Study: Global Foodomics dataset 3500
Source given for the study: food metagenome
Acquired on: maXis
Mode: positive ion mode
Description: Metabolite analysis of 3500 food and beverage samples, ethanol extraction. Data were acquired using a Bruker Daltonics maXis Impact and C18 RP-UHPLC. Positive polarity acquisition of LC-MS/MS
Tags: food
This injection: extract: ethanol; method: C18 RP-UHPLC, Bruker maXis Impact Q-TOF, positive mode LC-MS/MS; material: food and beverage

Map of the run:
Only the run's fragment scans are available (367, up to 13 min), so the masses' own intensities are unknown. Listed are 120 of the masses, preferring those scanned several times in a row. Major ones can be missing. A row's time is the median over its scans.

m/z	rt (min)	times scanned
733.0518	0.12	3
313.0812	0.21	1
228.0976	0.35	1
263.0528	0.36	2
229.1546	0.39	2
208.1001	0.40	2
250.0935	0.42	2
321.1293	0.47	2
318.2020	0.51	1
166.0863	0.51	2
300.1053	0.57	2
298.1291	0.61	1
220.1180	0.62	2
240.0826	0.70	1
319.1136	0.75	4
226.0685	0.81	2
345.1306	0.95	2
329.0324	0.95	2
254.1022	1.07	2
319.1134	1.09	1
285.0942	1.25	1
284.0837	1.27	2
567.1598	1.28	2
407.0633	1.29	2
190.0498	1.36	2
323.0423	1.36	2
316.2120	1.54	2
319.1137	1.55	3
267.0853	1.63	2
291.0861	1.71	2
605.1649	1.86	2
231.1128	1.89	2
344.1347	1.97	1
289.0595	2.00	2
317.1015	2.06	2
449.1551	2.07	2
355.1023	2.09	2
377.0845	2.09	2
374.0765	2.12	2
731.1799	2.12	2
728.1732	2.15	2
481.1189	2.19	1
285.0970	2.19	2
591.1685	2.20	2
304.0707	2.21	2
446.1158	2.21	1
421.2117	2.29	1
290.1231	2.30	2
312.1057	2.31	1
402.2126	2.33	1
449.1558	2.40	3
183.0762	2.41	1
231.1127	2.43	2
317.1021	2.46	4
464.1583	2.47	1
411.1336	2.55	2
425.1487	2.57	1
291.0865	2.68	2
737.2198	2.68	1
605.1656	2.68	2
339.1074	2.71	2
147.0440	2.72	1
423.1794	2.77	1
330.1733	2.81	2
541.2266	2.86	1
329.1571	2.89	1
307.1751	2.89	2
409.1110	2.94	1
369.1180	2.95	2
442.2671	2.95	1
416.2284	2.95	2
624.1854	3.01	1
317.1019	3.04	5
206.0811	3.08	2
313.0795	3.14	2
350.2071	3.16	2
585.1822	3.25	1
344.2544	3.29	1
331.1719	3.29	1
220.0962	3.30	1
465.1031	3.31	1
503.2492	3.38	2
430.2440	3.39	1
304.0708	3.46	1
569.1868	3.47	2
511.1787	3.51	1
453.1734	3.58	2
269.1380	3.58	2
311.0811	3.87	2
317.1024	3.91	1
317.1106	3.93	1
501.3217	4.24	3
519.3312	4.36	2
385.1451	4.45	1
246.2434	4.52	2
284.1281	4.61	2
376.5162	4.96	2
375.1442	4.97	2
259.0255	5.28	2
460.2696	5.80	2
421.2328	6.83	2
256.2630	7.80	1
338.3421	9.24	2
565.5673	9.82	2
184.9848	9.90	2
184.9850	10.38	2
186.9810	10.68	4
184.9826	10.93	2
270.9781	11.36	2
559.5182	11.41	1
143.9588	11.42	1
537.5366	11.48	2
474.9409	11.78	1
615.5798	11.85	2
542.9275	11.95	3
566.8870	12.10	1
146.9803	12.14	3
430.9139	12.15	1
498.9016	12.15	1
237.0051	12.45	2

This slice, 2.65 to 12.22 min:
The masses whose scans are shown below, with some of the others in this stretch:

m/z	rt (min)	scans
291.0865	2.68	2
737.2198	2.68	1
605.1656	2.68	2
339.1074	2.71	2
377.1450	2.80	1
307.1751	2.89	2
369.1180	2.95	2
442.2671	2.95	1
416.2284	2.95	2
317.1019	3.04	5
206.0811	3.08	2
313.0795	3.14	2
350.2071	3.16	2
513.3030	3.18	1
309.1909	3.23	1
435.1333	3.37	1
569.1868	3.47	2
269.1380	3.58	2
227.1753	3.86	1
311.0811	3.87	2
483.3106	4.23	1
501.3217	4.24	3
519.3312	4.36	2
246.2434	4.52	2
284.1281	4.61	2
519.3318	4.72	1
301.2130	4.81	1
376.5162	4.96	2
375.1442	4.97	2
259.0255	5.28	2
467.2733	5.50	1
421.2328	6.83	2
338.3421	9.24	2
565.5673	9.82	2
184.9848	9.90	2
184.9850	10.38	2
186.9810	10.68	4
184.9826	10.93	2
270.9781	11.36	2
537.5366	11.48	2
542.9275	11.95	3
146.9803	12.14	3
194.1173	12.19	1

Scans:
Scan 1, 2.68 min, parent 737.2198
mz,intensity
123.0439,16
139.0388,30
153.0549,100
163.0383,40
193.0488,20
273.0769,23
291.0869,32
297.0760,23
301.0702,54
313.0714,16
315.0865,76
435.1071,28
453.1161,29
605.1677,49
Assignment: Low-mass fragments fit 153.0549 C8H9O3+, 139.0388 C7H7O3+, 123.0439 C7H7O2+.

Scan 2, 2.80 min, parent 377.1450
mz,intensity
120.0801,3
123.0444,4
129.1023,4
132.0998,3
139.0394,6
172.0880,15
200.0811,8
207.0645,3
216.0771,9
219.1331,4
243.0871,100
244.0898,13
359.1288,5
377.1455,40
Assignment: [M+H]+ of C17H20N4O6, probably Riboflavin, Cc1cc2nc3c(=O)[nH]c(=O)nc-3n(CC(O)C(O)C(O)CO)c2cc1C. Likely class: Pteridines and derivatives.
Ranked candidates for C17H20N4O6 [M+H]+:
0.82 Riboflavin, Cc1cc2nc3c(=O)[nH]c(=O)nc-3n(CC(O)C(O)C(O)CO)c2cc1C
0.18 something else
Peak assignments:
377.1455 = C17H21N4O6+ (precursor)
216.0771 = C11H10N3O2+ loss of C6H11NO4
200.0811 = C11H10N3O+ loss of C6H11NO5
172.0880 = C12H12O+•
139.0394 = C7H7O3+
129.1023 = C6H13N2O+

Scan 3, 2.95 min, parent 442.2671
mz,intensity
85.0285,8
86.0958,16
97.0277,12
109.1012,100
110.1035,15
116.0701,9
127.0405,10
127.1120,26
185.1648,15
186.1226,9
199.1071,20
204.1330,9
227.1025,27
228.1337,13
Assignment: Low-mass fragments fit 127.1120 C8H15O+, 116.0701 C5H10NO2+, 109.1012 C8H13+, 86.0958 C5H12N+, 85.0285 C4H5O2+. Often a marker: 86.0958 (leucine or isoleucine immonium); isomers are possible.

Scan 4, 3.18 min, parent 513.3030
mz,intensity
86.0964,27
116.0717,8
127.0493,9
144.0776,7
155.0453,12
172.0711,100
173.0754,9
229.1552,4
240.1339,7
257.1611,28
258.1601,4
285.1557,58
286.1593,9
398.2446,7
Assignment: C23H41N6O7+; most likely C23H40N6O7 as [M+H]+. No structure assigned. Likely class: Polypeptides.
Peak assignments:
285.1557 = C12H21N4O4+
258.1601 = C15H20N3O+
257.1611 = C11H21N4O3+
240.1339 = C11H18N3O3+
172.0711 = C6H10N3O3+
155.0453 = C6H7N2O3+
127.0493 = C5H7N2O2+
86.0964 = C5H12N+

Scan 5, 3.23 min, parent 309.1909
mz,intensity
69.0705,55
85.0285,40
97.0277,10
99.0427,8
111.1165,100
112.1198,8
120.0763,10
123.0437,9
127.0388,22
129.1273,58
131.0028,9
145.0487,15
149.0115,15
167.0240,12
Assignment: C14H29O7+; most likely C14H28O7 as [M+H]+. No structure assigned. Likely class: Fatty Acyls.
Peak assignments:
145.0487 = C6H9O4+
129.1273 = C8H17O+ loss of C6H12O6
127.0388 = C6H7O3+
123.0437 = C7H7O2+
111.1165 = C8H15+ loss of C6H14O7
97.0277 = C5H5O2+
85.0285 = C4H5O2+
69.0705 = C5H9+

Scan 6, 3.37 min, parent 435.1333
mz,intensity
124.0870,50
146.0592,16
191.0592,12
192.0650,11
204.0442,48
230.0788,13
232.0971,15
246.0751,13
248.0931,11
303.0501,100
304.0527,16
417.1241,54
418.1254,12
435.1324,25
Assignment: C19H23N4O6S+; most likely C19H22N4O6S as [M+H]+. No structure assigned. Likely class: Benzene and substituted derivatives. A better scan would help confirm this.
Peak assignments:
435.1324 = C19H23N4O6S+ (precursor)
232.0971 = C13H14NO3+
192.0650 = C10H10NO3+
146.0592 = C9H8NO+
124.0870 = C6H10N3+

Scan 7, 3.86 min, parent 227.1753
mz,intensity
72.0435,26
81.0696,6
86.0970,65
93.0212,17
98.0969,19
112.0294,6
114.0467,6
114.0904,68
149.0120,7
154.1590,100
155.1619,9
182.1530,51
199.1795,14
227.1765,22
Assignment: Ion formula C12H23N2O2+; adduct and structure open. Likely class: Carboxylic acids and derivatives.
Peak assignments:
227.1765 = C12H23N2O2+ (precursor)
199.1795 = C11H23N2O+ loss of CO
182.1530 = C11H20NO+ loss of CH3NO
154.1590 = C10H20N+ loss of C2H3NO2
114.0904 = C6H12NO+ loss of C6H11NO
98.0969 = C6H12N+ loss of C6H11NO2
93.0212 = C5H3NO+•
86.0970 = C5H12N+ loss of C7H11NO2
81.0696 = C6H9+ loss of C6H14N2O2
72.0435 = C3H6NO+ loss of C9H17NO

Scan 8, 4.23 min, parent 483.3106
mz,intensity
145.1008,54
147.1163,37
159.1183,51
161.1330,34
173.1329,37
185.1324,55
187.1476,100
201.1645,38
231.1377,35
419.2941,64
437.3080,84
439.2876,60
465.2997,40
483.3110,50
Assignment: Ion formula C30H43O5+; adduct and structure open.
Peak assignments:
483.3110 = C30H43O5+ (precursor)
465.2997 = C30H41O4+ loss of H2O
419.2941 = C29H39O2+ loss of CH2O2 + H2O
231.1377 = C15H19O2+
201.1645 = C15H21+
187.1476 = C14H19+
185.1324 = C14H17+
173.1329 = C13H17+
161.1330 = C12H17+
147.1163 = C11H15+
145.1008 = C11H13+

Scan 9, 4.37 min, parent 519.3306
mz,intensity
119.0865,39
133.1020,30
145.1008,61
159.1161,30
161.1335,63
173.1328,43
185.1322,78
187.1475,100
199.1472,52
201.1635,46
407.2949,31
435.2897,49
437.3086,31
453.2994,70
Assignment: C30H47O7+; most likely C30H46O7 as [M+H]+. No structure assigned.
Peak assignments:
453.2994 = C29H41O4+
435.2897 = C29H39O3+
407.2949 = C28H39O2+
201.1635 = C15H21+
199.1472 = C15H19+
187.1475 = C14H19+
185.1322 = C14H17+
173.1328 = C13H17+
159.1161 = C12H15+
145.1008 = C11H13+
133.1020 = C10H13+

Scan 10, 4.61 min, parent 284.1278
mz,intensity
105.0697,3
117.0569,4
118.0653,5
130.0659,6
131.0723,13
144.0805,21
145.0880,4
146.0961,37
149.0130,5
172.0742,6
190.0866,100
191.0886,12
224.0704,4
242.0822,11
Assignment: C17H18NO3+; most likely C17H17NO3 as [M+H]+. No structure assigned.
Peak assignments:
224.0704 = C14H10NO2+ loss of C3H8O
190.0866 = C11H12NO2+ loss of C6H6O
146.0961 = C10H12N+ loss of C7H6O3
144.0805 = C10H10N+ loss of C7H8O3
131.0723 = C9H9N+•
130.0659 = C9H8N+ loss of C8H10O3
118.0653 = C8H8N+ loss of C9H10O3

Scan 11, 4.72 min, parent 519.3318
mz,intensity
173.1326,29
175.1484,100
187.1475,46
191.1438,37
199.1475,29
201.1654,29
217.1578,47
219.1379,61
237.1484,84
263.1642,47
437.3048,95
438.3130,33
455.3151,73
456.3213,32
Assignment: C30H47O7+; most likely C30H46O7 as [M+H]+. No structure assigned.
Peak assignments:
455.3151 = C29H43O4+ loss of CH2O2 + H2O
438.3130 = C29H42O3+•
437.3048 = C29H41O3+
263.1642 = C16H23O3+
237.1484 = C14H21O3+
219.1379 = C14H19O2+
217.1578 = C15H21O+
199.1475 = C15H19+
191.1438 = C13H19O+
187.1475 = C14H19+
175.1484 = C13H19+
173.1326 = C13H17+

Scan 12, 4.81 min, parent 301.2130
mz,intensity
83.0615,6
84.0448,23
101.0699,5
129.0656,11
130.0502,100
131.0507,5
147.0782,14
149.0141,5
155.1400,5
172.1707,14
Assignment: Level 2: Gln-C10:0 | C15H28N2O4 | [M+H]+ | CCCCCCCCCC(=O)NC(CCC(N)=O)C(=O)O.
Peak assignments:
130.0502 = C5H8NO3+ loss of C10H21NO
129.0656 = C5H9N2O2+ loss of C10H20O2
101.0699 = C4H9N2O+
84.0448 = C4H6NO+

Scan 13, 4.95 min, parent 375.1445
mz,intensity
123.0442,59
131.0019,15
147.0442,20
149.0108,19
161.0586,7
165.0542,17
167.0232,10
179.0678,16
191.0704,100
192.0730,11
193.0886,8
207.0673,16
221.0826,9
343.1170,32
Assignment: Neutral losses: CH4O to 343.1170. Low-mass fragments fit 123.0442 C7H7O2+.

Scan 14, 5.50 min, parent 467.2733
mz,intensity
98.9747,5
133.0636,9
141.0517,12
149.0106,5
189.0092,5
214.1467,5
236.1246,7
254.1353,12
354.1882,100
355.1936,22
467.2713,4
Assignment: C22H40N2NaO7+; most likely C22H40N2O7 as [M+Na]+. No structure assigned. Likely class: Peptidomimetics.
Peak assignments:
467.2713 = C22H40N2NaO7+ (precursor)
354.1882 = C16H29NNaO6+ loss of C6H11NO
254.1353 = C11H21NNaO4+
236.1246 = C11H19NNaO3+
141.0517 = C5H10NaO3+

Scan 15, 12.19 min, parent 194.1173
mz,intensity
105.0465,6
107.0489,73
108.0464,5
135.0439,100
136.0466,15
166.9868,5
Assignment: Ion formula C11H16NO2+; adduct and structure open.
Ranked candidates:
0.14 (4-carboxyphenyl)methyl-trimethylazanium, C[N+](C)(C)Cc1ccc(C(=O)O)cc1 as [M]+
0.03 2-phenyl-2-(trimethylazaniumyl)acetate, C[N+](C)(C)C(C(=O)[O-])c1ccccc1 as [M+H]+
0.03 C[N+](C)(C)CC(=O)c1ccc(O)cc1 as [M]+ (in silico)
0.80 something else
Peak assignments:
135.0439 = C8H7O2+ loss of C3H9N
107.0489 = C7H7O+ loss of C4H9NO

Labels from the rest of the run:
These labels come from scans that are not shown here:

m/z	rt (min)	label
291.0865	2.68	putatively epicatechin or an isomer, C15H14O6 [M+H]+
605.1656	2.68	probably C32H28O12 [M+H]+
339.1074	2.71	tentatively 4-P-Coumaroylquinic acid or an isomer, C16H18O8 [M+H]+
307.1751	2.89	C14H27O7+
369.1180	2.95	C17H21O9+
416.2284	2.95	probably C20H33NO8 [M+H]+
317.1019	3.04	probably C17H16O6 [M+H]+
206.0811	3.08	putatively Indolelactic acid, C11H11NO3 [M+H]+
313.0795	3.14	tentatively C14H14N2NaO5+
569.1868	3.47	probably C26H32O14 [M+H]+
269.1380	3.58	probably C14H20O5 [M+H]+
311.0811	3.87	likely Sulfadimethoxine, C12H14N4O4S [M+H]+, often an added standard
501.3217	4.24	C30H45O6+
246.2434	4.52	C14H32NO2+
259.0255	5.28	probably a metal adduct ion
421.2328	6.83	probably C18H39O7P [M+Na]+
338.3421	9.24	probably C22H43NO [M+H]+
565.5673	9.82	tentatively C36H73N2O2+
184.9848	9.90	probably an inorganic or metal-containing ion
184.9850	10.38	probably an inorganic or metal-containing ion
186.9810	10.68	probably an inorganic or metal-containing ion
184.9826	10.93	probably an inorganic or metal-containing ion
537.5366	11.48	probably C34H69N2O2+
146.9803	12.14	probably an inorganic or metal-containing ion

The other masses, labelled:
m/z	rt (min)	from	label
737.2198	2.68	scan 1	no label
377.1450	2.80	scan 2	likely Riboflavin, C17H20N4O6 [M+H]+
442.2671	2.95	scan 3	no label
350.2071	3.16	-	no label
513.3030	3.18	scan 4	probably C23H40N6O7 [M+H]+
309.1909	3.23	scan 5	probably C14H28O7 [M+H]+
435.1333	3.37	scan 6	probably C19H22N4O6S [M+H]+
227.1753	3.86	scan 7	C12H23N2O2+
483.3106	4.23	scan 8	C30H43O5+
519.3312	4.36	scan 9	probably C30H46O7 [M+H]+
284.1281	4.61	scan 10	probably C17H17NO3 [M+H]+
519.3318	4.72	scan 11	probably C30H46O7 [M+H]+
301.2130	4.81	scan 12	putatively Gln-C10:0, C15H28N2O4 [M+H]+
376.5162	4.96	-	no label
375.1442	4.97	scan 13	no label
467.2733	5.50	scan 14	probably C22H40N2O7 [M+Na]+
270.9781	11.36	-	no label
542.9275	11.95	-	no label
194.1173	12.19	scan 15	C11H16NO2+